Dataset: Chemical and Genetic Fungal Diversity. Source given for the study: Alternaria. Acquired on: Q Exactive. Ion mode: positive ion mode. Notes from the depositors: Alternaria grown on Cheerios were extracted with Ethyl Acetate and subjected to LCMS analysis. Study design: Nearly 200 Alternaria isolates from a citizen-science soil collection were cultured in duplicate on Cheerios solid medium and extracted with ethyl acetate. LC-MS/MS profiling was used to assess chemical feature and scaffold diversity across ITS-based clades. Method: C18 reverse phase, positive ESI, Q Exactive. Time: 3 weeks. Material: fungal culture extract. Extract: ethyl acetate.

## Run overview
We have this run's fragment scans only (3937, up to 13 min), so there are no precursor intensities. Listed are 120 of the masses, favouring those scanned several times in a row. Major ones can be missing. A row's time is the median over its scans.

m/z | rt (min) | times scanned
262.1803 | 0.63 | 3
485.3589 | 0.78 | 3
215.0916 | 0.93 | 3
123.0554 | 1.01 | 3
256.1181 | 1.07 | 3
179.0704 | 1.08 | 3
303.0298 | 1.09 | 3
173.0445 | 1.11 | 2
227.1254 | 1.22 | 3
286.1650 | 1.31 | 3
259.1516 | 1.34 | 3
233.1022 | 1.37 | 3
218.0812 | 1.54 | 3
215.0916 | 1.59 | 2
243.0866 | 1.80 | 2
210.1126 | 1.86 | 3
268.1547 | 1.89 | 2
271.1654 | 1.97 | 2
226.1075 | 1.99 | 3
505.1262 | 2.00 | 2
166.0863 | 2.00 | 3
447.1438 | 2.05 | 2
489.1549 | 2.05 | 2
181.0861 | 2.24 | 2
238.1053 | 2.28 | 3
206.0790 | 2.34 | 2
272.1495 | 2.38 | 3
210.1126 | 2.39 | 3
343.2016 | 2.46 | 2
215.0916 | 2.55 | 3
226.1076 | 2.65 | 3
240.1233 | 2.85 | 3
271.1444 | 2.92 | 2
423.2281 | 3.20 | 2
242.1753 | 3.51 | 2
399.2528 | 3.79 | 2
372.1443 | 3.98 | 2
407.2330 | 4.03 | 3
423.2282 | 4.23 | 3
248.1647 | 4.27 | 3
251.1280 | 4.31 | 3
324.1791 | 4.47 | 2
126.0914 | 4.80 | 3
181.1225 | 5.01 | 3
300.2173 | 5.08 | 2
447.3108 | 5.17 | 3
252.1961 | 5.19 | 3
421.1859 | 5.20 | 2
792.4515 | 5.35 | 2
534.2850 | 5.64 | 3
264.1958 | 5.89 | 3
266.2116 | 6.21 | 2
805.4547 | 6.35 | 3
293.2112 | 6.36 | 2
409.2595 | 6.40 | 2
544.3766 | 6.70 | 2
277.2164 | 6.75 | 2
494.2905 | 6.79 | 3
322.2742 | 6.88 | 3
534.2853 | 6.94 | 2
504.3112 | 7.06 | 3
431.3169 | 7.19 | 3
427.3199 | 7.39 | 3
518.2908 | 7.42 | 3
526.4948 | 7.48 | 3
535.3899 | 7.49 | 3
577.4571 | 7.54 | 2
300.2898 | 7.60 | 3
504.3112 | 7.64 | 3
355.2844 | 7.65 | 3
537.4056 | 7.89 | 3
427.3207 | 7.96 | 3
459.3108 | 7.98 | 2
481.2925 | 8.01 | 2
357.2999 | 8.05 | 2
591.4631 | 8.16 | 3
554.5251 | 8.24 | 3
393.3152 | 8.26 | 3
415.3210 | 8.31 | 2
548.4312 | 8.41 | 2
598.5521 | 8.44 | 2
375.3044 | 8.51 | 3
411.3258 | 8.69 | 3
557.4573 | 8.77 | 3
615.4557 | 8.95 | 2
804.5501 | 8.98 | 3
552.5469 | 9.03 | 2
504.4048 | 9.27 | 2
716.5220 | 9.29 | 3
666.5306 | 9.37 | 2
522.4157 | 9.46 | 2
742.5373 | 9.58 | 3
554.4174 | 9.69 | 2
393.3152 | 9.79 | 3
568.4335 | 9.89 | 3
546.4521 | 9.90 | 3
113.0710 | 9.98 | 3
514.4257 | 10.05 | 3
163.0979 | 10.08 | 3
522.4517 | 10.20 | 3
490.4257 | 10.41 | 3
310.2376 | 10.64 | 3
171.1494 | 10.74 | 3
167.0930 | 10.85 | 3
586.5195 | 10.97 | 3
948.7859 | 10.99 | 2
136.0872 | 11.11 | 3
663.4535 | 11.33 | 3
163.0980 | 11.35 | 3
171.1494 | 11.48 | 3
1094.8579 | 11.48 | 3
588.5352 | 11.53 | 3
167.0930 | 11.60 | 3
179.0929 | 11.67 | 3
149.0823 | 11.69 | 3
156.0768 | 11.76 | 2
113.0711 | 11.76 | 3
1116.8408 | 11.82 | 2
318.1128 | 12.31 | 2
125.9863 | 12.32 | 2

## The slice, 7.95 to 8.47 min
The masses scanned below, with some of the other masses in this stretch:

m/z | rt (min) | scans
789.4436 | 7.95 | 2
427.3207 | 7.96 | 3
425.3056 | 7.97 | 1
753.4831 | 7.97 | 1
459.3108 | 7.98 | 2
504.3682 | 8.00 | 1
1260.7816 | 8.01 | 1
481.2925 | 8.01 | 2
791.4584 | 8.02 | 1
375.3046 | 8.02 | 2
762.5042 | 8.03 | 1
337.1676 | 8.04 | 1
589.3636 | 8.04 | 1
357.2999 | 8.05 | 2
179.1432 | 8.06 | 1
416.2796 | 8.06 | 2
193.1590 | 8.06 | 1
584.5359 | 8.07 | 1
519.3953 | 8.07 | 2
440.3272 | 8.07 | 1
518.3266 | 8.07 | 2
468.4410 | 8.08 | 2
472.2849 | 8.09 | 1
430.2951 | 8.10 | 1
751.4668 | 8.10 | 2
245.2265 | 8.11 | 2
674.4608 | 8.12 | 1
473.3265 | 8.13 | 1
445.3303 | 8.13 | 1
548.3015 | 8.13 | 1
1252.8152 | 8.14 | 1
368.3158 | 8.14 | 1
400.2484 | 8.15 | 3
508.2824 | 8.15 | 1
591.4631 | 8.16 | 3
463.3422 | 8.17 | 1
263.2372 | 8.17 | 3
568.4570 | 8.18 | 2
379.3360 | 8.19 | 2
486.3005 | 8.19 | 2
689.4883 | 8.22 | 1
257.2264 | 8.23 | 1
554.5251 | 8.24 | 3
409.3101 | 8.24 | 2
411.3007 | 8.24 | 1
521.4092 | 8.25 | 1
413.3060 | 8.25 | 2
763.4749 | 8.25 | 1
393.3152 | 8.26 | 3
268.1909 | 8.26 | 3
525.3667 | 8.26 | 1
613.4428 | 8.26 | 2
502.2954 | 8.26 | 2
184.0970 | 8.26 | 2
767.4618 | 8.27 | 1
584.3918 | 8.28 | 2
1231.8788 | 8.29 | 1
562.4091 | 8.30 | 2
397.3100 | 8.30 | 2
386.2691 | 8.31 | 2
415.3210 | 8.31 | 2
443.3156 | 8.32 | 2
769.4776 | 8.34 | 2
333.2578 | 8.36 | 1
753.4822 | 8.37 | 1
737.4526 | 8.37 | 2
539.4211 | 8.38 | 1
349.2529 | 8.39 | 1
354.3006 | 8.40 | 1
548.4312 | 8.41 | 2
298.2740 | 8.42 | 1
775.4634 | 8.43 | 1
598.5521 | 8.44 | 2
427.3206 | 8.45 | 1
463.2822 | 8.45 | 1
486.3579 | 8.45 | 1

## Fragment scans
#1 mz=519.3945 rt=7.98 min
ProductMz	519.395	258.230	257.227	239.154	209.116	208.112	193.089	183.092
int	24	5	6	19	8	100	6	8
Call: Ion formula probably C34H51N2O2+.
Assigned peaks:
  183.092 C12H11N2+
  208.112 C15H14N+
  239.154 C16H19N2+
  257.227 C19H29+
  519.395 precursor

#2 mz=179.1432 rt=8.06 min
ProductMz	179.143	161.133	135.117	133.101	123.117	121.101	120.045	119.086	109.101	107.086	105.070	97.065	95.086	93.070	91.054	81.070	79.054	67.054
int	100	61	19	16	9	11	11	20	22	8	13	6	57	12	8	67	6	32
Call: Composition C12H19O+; not identified further.
Assigned peaks:
  67.054 C5H7+
  79.054 C6H7+
  81.070 C6H9+ (loss of C6H10O)
  91.054 C7H7+ (loss of C5H12O)
  93.070 C7H9+ (loss of C5H10O)
  95.086 C7H11+ (loss of C5H8O)
  97.065 C6H9O+ (loss of C6H10)
  105.070 C8H9+ (loss of C4H10O)
  107.086 C8H11+ (loss of C4H8O)
  109.101 C8H13+ (loss of C4H6O)
  119.086 C9H11+ (loss of C3H8O)
  121.101 C9H13+ (loss of C3H6O)
  123.117 C9H15+ (loss of C3H4O)
  133.101 C10H13+ (loss of C2H6O)
  135.117 C10H15+ (loss of C2H4O)
  161.133 C12H17+ (loss of H2O)
  179.143 precursor

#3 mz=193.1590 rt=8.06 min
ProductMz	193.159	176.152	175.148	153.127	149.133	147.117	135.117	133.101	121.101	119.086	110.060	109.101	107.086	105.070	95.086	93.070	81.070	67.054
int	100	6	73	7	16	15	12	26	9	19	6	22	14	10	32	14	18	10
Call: Composition C13H21O+; not identified further.
Assigned peaks:
  67.054 C5H7+
  81.070 C6H9+
  93.070 C7H9+
  95.086 C7H11+ (loss of C6H10O)
  105.070 C8H9+ (loss of C5H12O)
  107.086 C8H11+ (loss of C5H10O)
  109.101 C8H13+ (loss of C5H8O)
  119.086 C9H11+ (loss of C4H10O)
  121.101 C9H13+ (loss of C4H8O)
  133.101 C10H13+ (loss of C3H8O)
  135.117 C10H15+ (loss of C3H6O)
  147.117 C11H15+ (loss of C2H6O)
  149.133 C11H17+ (loss of C2H4O)
  153.127 C10H17O+ (loss of C3H4)
  175.148 C13H19+ (loss of H2O)
  193.159 precursor

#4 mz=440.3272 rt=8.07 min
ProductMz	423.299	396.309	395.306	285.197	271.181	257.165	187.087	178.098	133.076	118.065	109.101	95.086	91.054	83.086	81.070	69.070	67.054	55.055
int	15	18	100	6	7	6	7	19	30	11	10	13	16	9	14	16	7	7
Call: C27H42N3O2+; most likely C27H41N3O2 as [M+H]+. No structure assigned.
Assigned peaks:
  55.055 C4H7+
  67.054 C5H7+
  69.070 C5H9+
  81.070 C6H9+
  83.086 C6H11+
  91.054 C7H7+
  95.086 C7H11+
  109.101 C8H13+
  118.065 C8H8N+
  133.076 C8H9N2+
  178.098 C9H12N3O+
  187.087 C11H11N2O+
  257.165 C16H21N2O+
  271.181 C17H23N2O+
  285.197 C18H25N2O+
  395.306 C26H39N2O+ (loss of CH3NO)

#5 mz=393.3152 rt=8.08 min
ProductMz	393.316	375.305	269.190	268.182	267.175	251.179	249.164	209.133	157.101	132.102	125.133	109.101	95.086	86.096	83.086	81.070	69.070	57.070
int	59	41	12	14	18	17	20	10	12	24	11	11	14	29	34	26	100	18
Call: The ion is best explained as C28H41O+.
Assigned peaks:
  57.070 C4H9+
  69.070 C5H9+
  81.070 C6H9+
  83.086 C6H11+
  95.086 C7H11+
  109.101 C8H13+
  125.133 C9H17+
  157.101 C12H13+
  209.133 C16H17+
  249.164 C19H21+
  251.179 C19H23+
  267.175 C19H23O+
  268.182 C19H24O+•
  269.190 C19H25O+
  375.305 C28H39+ (loss of H2O)
  393.316 precursor

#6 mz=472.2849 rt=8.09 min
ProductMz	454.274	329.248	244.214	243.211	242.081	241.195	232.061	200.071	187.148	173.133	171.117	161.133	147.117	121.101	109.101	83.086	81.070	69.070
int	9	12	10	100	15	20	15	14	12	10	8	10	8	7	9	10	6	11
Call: Formula only (level 4): ion C31H38NO3+; adduct uncertain.
Assigned peaks:
  69.070 C5H9+
  81.070 C6H9+
  83.086 C6H11+
  109.101 C8H13+
  121.101 C9H13+
  147.117 C11H15+
  161.133 C12H17+
  171.117 C13H15+
  173.133 C13H17+
  187.148 C14H19+
  200.071 C12H10NO2+
  241.195 C18H25+
  242.081 C14H12NO3+
  243.211 C18H27+
  329.248 C22H33O2+
  454.274 C31H36NO2+ (loss of H2O)

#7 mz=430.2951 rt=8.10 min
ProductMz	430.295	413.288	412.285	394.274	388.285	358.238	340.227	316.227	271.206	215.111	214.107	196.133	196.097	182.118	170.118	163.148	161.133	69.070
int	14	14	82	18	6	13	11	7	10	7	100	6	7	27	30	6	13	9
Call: [M+H]+ of C26H39NO4; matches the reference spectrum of CCC(C)c1c(O)c(C(=O)C2C3C(C)CC(C)CC3C=CC2C2(C)OC2C)c(O)n1C.
Assigned peaks:
  69.070 C5H9+
  161.133 C12H17+
  163.148 C12H19+
  170.118 C9H16NO2+ (*c1c(O)c(C(C)CC)n(C)c1O)
  182.118 C10H16NO2+
  196.097 C10H14NO3+ (*C(=O)c1c(O)c(C(C)CC)n(C)c1O)
  196.133 C11H18NO2+
  214.107 C10H16NO4+
  316.227 C20H30NO2+
  340.227 C22H30NO2+ (loss of C4H10O2)
  358.238 C22H32NO3+ (*C1C=CC2CC(C)CC(C)C2C1C(=O)c1c(O)c(C(C)CC)n(C)c1O)
  388.285 C24H38NO3+ (loss of C2H2O)
  394.274 C26H36NO2+ (loss of 2 H2O)
  412.285 C26H38NO3+ (loss of H2O)
  430.295 precursor

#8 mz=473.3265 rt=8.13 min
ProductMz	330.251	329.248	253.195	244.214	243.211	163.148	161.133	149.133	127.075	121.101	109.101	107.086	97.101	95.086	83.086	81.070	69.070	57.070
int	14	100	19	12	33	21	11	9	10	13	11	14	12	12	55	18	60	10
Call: Composition C29H45O5+; not identified further.
Assigned peaks:
  57.070 C4H9+
  69.070 C5H9+
  81.070 C6H9+
  83.086 C6H11+
  95.086 C7H11+
  97.101 C7H13+
  107.086 C8H11+
  109.101 C8H13+
  121.101 C9H13+
  127.075 C7H11O2+
  149.133 C11H17+
  161.133 C12H17+
  163.148 C12H19+
  243.211 C18H27+
  253.195 C19H25+
  329.248 C22H33O2+

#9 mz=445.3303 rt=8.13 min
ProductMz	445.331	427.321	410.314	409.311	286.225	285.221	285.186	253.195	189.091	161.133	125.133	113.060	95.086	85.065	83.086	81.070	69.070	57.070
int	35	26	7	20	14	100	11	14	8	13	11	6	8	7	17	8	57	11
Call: C28H45O4+; most likely C28H44O4 as [M+H]+. No structure assigned.
Assigned peaks:
  57.070 C4H9+
  69.070 C5H9+
  81.070 C6H9+
  83.086 C6H11+
  85.065 C5H9O+
  95.086 C7H11+
  113.060 C6H9O2+
  125.133 C9H17+
  161.133 C12H17+
  189.091 C12H13O2+
  253.195 C19H25+
  285.221 C20H29O+
  409.311 C28H41O2+ (loss of 2 H2O)
  427.321 C28H43O3+ (loss of H2O)
  445.331 precursor

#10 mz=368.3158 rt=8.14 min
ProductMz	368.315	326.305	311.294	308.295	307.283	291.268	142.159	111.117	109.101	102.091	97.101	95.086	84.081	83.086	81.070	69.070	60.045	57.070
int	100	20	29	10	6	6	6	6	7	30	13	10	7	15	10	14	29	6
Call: Composition C22H42NO3+; not identified further.
Assigned peaks:
  57.070 C4H9+
  60.045 C2H6NO+
  69.070 C5H9+
  81.070 C6H9+
  83.086 C6H11+
  84.081 C5H10N+
  95.086 C7H11+
  97.101 C7H13+
  102.091 C5H12NO+
  109.101 C8H13+
  111.117 C8H15+
  142.159 C9H20N+
  291.268 C20H35O+ (loss of C2H7NO2)
  308.295 C20H38NO+ (loss of C2H4O2)
  311.294 C20H39O2+ (loss of C2H3NO)
  326.305 C20H40NO2+ (loss of C2H2O)
  368.315 precursor

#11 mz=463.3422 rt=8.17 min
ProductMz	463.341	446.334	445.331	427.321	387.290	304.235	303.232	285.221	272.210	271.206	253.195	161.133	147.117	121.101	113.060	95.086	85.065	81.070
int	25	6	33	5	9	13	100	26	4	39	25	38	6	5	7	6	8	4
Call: Composition C28H47O5+; not identified further.
Assigned peaks:
  81.070 C6H9+
  85.065 C5H9O+
  95.086 C7H11+
  113.060 C6H9O2+
  121.101 C9H13+
  147.117 C11H15+
  161.133 C12H17+
  253.195 C19H25+
  271.206 C19H27O+
  285.221 C20H29O+
  303.232 C20H31O2+
  387.290 C25H39O3+ (loss of C3H8O2)
  427.321 C28H43O3+ (loss of 2 H2O)
  445.331 C28H45O4+ (loss of H2O)
  463.341 precursor

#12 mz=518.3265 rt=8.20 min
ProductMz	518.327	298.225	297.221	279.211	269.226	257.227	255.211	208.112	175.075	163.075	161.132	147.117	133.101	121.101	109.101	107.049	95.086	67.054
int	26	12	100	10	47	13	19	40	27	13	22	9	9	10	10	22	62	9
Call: Level 4: C33H44NO4+.
Assigned peaks:
  67.054 C5H7+
  95.086 C7H11+
  107.049 C7H7O+
  109.101 C8H13+
  121.101 C9H13+
  133.101 C10H13+
  147.117 C11H15+
  161.132 C12H17+
  163.075 C10H11O2+
  175.075 C11H11O2+
  208.112 C15H14N+
  255.211 C19H27+
  257.227 C19H29+
  269.226 C20H29+
  279.211 C21H27+
  297.221 C21H29O+
  518.327 precursor

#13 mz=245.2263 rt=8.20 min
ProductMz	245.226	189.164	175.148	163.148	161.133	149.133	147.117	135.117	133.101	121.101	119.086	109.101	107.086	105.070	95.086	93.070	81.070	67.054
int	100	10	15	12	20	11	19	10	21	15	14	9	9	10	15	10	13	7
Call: Composition C18H29+; not identified further.
Assigned peaks:
  67.054 C5H7+
  81.070 C6H9+
  93.070 C7H9+
  95.086 C7H11+
  105.070 C8H9+
  107.086 C8H11+
  109.101 C8H13+
  119.086 C9H11+
  121.101 C9H13+
  133.101 C10H13+
  135.117 C10H15+
  147.117 C11H15+ (loss of C7H14)
  149.133 C11H17+ (loss of C7H12)
  161.133 C12H17+ (loss of C6H12)
  163.148 C12H19+ (loss of C6H10)
  175.148 C13H19+ (loss of C5H10)
  189.164 C14H21+ (loss of C4H8)
  245.226 precursor

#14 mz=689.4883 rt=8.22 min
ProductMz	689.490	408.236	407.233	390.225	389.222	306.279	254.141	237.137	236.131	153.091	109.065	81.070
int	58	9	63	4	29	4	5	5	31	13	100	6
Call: Low-mass fragments fit 109.065 C7H9O+, 81.070 C6H9+. Tentative formulas, best first: C43H65N2O5+ 0.12. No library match.

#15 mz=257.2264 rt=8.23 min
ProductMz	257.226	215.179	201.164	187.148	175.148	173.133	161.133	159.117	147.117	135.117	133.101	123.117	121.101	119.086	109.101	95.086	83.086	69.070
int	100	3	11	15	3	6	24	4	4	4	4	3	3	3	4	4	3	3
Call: Composition C19H29+; not identified further.
Assigned peaks:
  69.070 C5H9+
  83.086 C6H11+
  95.086 C7H11+
  109.101 C8H13+
  119.086 C9H11+
  121.101 C9H13+
  123.117 C9H15+
  133.101 C10H13+
  135.117 C10H15+
  147.117 C11H15+
  159.117 C12H15+ (loss of C7H14)
  161.133 C12H17+ (loss of C7H12)
  173.133 C13H17+ (loss of C6H12)
  175.148 C13H19+ (loss of C6H10)
  187.148 C14H19+ (loss of C5H10)
  201.164 C15H21+ (loss of C4H8)
  215.179 C16H23+ (loss of C3H6)
  257.226 precursor

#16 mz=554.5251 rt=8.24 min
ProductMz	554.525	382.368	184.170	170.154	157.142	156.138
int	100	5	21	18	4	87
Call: Best formula C33H67N3O3 as [M+H]+; not identified further.
Assigned peaks:
  156.138 C9H18NO+
  170.154 C10H20NO+
  184.170 C11H22NO+
  382.368 C24H48NO2+
  554.525 precursor

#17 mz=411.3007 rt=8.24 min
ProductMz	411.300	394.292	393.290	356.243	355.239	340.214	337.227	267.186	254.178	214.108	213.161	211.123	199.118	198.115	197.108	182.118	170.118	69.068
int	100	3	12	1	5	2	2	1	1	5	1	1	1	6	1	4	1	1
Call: Precursor loses H2O to 393.290, C4H8 to 355.239. Low-mass fragments fit 170.118 C9H16NO2+. No confident formula. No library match.

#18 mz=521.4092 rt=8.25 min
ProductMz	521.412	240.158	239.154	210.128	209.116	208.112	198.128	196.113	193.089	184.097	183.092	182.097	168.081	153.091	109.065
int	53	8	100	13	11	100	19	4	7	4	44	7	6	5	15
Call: Low-mass fragments fit 109.065 C7H9O+. Tentative formulas, best first: C34H53N2O2+ 0.12. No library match.

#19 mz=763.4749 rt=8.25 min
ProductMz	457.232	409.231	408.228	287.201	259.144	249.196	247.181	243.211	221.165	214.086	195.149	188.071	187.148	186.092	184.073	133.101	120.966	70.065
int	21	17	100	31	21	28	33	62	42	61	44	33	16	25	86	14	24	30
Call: Low-mass fragments fit 133.101 C10H13+, 70.065 C4H8N+. No confident formula. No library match.

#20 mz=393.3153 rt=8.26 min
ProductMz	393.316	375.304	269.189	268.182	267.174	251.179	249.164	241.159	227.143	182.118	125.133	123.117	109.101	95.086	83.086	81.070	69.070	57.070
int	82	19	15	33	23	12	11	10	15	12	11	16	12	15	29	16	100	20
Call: Composition C28H41O+; not identified further. Likely class: Steroids and steroid derivatives.
Assigned peaks:
  57.070 C4H9+
  69.070 C5H9+
  81.070 C6H9+
  83.086 C6H11+
  95.086 C7H11+
  109.101 C8H13+
  123.117 C9H15+
  125.133 C9H17+
  227.143 C16H19O+
  241.159 C17H21O+
  249.164 C19H21+
  251.179 C19H23+
  267.174 C19H23O+
  268.182 C19H24O+•
  375.304 C28H39+ (loss of H2O)
  393.316 precursor

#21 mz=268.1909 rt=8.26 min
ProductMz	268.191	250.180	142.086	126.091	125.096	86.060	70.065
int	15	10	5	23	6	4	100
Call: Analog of *N1C=CCC1 with * = one 11:1;O3 acyl chain; mass difference -15.9949, -O. Ion C15H26NO3+, neutral C15H25NO3. The formula is firmer than the structure.
Assigned peaks:
  70.065 C4H8N+
  125.096 C8H13O+
  126.091 C7H12NO+
  250.180 C15H24NO2+ (loss of H2O)
  268.191 precursor

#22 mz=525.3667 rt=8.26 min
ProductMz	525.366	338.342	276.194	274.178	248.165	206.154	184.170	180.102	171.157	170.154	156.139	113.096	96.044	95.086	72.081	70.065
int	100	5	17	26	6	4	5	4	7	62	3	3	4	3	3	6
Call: Low-mass fragments fit 170.154 C10H20NO+, 156.139 C9H18NO+, 96.044 C5H6NO+, 70.065 C4H8N+. Tentative formulas, best first: C25H54N2O7P+ 0.11; C30H50N2NaO4+ 0.08. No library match.

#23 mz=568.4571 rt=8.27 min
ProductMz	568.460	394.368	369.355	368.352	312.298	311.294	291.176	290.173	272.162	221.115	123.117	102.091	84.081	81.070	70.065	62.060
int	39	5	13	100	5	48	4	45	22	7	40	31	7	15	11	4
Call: C33H62NO6+; most likely C33H61NO6 as [M+H]+. No structure assigned. Likely class: Fatty Acyls.
Structure candidates for C33H61NO6 [M+H]+, most likely first:
  0.22 CCCCCCCCCCCCCCCCCC(=O)OCCN1C(C)(C)CC(OC(=O)CCC(=O)O)CC1(C)C (in silico)
  0.78 not listed
Assigned peaks:
  62.060 C2H8NO+
  70.065 C4H8N+
  81.070 C6H9+
  84.081 C5H10N+
  102.091 C5H12NO+
  123.117 C9H15+
  311.294 C20H39O2+
  368.352 C23H46NO2+
  394.368 C25H48NO2+
  568.460 precursor

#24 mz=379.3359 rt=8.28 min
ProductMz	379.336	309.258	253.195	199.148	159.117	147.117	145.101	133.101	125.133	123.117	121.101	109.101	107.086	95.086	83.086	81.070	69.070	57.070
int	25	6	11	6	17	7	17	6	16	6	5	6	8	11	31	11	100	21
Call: Composition C28H43+; not identified further. Likely class: Steroids and steroid derivatives.
Structure candidates, most likely first:
  0.26 Ergosterol, CC(C)C(C)C=CC(C)C1CCC2C3=CC=C4CC(O)CCC4(C)C3CCC21C as [M+H-H2O]+
  0.08 CC(C)C(C)C=CC(C)C1CCC2C3C(O)C=C4CC(O)CCC4(C)C3CCC12C as [M+H-2H2O]+
  0.04 CC1=C(C=CC2=CCCC3(C)C2CCC3C(C)C=CC(C)C(C)C)CC(O)CC1 as [M+H-H2O]+
  0.03 ergosta-7,22-diene-3beta,6beta-diol, CC(C)C(C)C=CC(C)C1CCC2C3=CC(O)C4CC(O)CCC4(C)C3CCC21C as [M+H-2H2O]+
  0.59 not listed
Assigned peaks:
  57.070 C4H9+
  69.070 C5H9+
  81.070 C6H9+
  83.086 C6H11+
  95.086 C7H11+
  107.086 C8H11+
  109.101 C8H13+
  121.101 C9H13+
  123.117 C9H15+
  125.133 C9H17+
  133.101 C10H13+
  145.101 C11H13+
  147.117 C11H15+
  159.117 C12H15+
  199.148 C15H19+
  253.195 C19H25+
  309.258 C23H33+ (loss of C5H10)
  379.336 precursor

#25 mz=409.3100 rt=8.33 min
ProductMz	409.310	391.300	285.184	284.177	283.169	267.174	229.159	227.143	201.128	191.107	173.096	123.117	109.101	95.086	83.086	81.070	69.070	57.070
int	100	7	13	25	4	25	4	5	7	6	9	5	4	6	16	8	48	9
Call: Ion formula probably C28H41O2+.
Assigned peaks:
  57.070 C4H9+
  69.070 C5H9+
  81.070 C6H9+
  83.086 C6H11+
  95.086 C7H11+
  109.101 C8H13+
  123.117 C9H15+
  173.096 C12H13O+
  191.107 C12H15O2+
  201.128 C14H17O+
  227.143 C16H19O+
  229.159 C16H21O+
  267.174 C19H23O+
  283.169 C19H23O2+
  284.177 C19H24O2+•
  285.184 C19H25O2+
  391.300 C28H39O+ (loss of H2O)
  409.310 precursor

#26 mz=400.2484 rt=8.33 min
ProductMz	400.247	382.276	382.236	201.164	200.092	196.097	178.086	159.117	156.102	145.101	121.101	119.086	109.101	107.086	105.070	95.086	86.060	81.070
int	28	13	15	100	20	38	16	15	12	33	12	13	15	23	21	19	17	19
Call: Level 3: C24H33NO4 | [M+H]+ | Altersetin or isomer | CC=CC=CC1C=CC2CC(C)CCC2C1(C)C(O)=C1C(=O)C(C(C)O)N=C1O Alternative with the same formula: CC=CC=CC1C=CC2CC(C)CCC2C1(C)C(=O)c1c(O)[nH]c(C(C)O)c1O. Belongs to Pyrrolines.
Assigned peaks:
  81.070 C6H9+
  95.086 C7H11+
  105.070 C8H9+
  107.086 C8H11+
  109.101 C8H13+
  119.086 C9H11+
  121.101 C9H13+
  145.101 C11H13+
  159.117 C12H15+
  178.086 C10H12NO2+
  196.097 C10H14NO3+
  201.164 C15H21+
  400.247 precursor

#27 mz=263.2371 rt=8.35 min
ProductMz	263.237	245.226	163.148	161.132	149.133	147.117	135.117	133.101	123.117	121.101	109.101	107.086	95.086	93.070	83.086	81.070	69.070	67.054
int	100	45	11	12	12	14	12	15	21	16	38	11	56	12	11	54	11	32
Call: Composition C18H31O+; not identified further. Likely class: Fatty Acyls. Possibly formed in the source.
Assigned peaks:
  67.054 C5H7+
  69.070 C5H9+
  81.070 C6H9+
  83.086 C6H11+
  93.070 C7H9+
  95.086 C7H11+
  107.086 C8H11+
  109.101 C8H13+
  121.101 C9H13+
  123.117 C9H15+
  133.101 C10H13+
  135.117 C10H15+
  147.117 C11H15+
  149.133 C11H17+
  161.132 C12H17+
  163.148 C12H19+
  245.226 C18H29+ (loss of H2O)
  263.237 precursor

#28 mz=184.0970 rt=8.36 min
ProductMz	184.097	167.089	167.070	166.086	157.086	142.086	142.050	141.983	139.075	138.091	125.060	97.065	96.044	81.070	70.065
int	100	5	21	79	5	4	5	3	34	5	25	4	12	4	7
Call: C9H14NO3+; most likely C9H13NO3 as [M+H]+. No structure assigned.
Structure candidates for C9H13NO3 [M+H]+, most likely first:
  0.16 3-Aipta, CC(=O)C1=C(O)C(C(C)C)NC1=O
  0.84 not listed
Assigned peaks:
  70.065 C4H8N+
  81.070 C6H9+
  96.044 C5H6NO+ (loss of C4H8O2)
  97.065 C6H9O+ (loss of C3H5NO2)
  125.060 C7H9O2+ (loss of C2H5NO)
  138.091 C8H12NO+ (loss of CH2O2)
  139.075 C8H11O2+ (loss of CH3NO)
  142.050 C6H8NO3+ (loss of C3H6)
  142.086 C7H12NO2+ (loss of C2H2O)
  157.086 C8H13O3+ (loss of HCN)
  166.086 C9H12NO2+ (loss of H2O)
  167.070 C9H11O3+ (loss of NH3)
  184.097 precursor

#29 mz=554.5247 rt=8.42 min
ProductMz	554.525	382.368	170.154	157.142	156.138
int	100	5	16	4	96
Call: C33H68N3O3+ fits the precursor's mass; [M+H]+ of C33H67N3O3. Structure not assigned.
Assigned peaks:
  156.138 C9H18NO+
  170.154 C10H20NO+
  382.368 C24H48NO2+
  554.525 precursor

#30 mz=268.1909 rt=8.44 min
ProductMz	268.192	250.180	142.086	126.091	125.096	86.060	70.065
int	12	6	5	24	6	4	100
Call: Composition C15H26NO3+; not identified further.
Assigned peaks:
  70.065 C4H8N+
  86.060 C4H8NO+
  125.096 C8H13O+
  126.091 C7H12NO+
  142.086 C7H12NO2+
  250.180 C15H24NO2+ (loss of H2O)
  268.192 precursor

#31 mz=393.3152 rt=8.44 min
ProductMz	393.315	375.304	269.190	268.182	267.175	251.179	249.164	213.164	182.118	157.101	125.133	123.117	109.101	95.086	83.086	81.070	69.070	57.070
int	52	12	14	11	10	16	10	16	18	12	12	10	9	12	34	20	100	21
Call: Composition C28H41O+; not identified further. Likely class: Steroids and steroid derivatives.
Structure candidates for C28H44O3 [M+H-2H2O]+, most likely first:
  0.05 3beta,5alpha-dihydroxyergosta-7,22-dien-6-one, CC(C)C(C)C=CC(C)C1CCC2C3=CC(=O)C4(O)CC(O)CCC4(C)C3CCC21C
  0.05 CC(C)C(C)C=CC(C)C1CCC2C3=CC(O)C45CC(O)CCC4(C)C3(CCC21C)O5
  0.04 CC(C)C(C)C=CC(C)C1CCC2C3(O)C=CC4(O)CC(O)CCC4(C)C3=CCC12C
  0.86 not listed
Assigned peaks:
  57.070 C4H9+
  69.070 C5H9+
  81.070 C6H9+
  83.086 C6H11+
  95.086 C7H11+
  109.101 C8H13+
  123.117 C9H15+
  125.133 C9H17+
  157.101 C12H13+
  213.164 C16H21+
  249.164 C19H21+
  251.179 C19H23+
  267.175 C19H23O+
  268.182 C19H24O+•
  269.190 C19H25O+
  375.304 C28H39+ (loss of H2O)
  393.315 precursor

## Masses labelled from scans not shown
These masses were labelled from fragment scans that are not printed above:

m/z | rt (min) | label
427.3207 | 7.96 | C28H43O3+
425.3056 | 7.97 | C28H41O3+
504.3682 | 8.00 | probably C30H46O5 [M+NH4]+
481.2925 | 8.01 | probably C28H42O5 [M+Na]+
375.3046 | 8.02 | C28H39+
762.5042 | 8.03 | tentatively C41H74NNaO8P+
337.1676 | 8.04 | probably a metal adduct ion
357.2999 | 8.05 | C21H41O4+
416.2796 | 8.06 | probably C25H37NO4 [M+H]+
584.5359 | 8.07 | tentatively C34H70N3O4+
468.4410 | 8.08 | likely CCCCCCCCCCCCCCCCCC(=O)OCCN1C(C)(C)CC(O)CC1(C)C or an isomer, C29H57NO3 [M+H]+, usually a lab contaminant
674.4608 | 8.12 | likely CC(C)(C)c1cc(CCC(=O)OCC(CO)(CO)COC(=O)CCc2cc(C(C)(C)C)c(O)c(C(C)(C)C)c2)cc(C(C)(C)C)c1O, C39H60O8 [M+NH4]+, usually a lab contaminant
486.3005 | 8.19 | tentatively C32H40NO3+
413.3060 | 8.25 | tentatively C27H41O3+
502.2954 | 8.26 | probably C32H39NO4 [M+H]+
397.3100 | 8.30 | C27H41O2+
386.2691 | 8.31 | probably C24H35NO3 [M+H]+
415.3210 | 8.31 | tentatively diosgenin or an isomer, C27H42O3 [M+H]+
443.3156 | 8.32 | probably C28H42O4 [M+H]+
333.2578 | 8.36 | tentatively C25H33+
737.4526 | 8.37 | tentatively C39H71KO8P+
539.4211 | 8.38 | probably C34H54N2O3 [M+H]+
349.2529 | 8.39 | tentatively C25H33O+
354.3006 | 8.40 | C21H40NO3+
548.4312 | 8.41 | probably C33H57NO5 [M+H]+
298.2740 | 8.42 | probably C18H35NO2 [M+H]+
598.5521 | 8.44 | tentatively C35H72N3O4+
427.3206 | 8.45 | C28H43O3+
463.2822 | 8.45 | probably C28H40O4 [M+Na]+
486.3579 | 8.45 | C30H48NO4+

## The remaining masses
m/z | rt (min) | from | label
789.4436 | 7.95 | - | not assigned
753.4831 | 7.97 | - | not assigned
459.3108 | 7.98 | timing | probably [M+H]+ of the molecule that gives 481.2925 (C28H42O5)
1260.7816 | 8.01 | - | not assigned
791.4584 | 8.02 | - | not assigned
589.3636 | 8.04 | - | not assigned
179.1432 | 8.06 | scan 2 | C12H19O+
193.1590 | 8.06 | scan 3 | C13H21O+
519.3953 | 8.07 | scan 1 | tentatively C34H51N2O2+
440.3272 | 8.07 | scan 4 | probably C27H41N3O2 [M+H]+
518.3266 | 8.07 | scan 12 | C33H44NO4+
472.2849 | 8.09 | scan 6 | C31H38NO3+
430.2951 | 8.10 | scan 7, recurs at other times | putatively CCC(C)c1c(O)c(C(=O)C2C3C(C)CC(C)CC3C=CC2C2(C)OC2C)c(O)n1C, C26H39NO4 [M+H]+ (perhaps background, or a peak's tail)
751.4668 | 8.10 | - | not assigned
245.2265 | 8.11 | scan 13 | C18H29+
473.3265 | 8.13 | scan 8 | C29H45O5+
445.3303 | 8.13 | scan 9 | probably C28H44O4 [M+H]+
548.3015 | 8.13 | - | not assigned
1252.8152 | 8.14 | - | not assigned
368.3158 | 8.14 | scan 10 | C22H42NO3+
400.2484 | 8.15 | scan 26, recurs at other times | tentatively Altersetin or an isomer, C24H33NO4 [M+H]+ (perhaps background, or a peak's tail)
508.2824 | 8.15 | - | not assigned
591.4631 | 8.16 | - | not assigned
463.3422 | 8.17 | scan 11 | C28H47O5+
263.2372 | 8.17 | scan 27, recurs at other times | C18H31O+ (perhaps background, or a peak's tail)
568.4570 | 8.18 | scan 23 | probably C33H61NO6 [M+H]+
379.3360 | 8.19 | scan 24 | C28H43+
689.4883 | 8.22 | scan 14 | not assigned
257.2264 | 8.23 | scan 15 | C19H29+
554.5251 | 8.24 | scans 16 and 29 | probably C33H67N3O3 [M+H]+
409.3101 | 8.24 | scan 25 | tentatively C28H41O2+
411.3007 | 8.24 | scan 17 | not assigned
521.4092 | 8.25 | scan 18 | not assigned
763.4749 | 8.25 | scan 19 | not assigned
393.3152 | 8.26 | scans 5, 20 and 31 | C28H41O+
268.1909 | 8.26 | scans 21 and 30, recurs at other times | C15H26NO3+ (perhaps background, or a peak's tail)
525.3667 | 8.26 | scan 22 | not assigned
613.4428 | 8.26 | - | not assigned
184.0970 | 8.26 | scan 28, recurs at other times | probably C9H13NO3 [M+H]+ (perhaps background, or a peak's tail)
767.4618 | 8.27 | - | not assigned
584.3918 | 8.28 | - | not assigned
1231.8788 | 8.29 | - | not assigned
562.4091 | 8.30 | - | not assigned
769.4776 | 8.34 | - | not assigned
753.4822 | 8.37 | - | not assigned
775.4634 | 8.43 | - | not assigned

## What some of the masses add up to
- At 8.01 min, 2 masses probably come from one molecule, C28H42O5: 481.2925 [M+Na]+ and 459.3108 [M+H]+.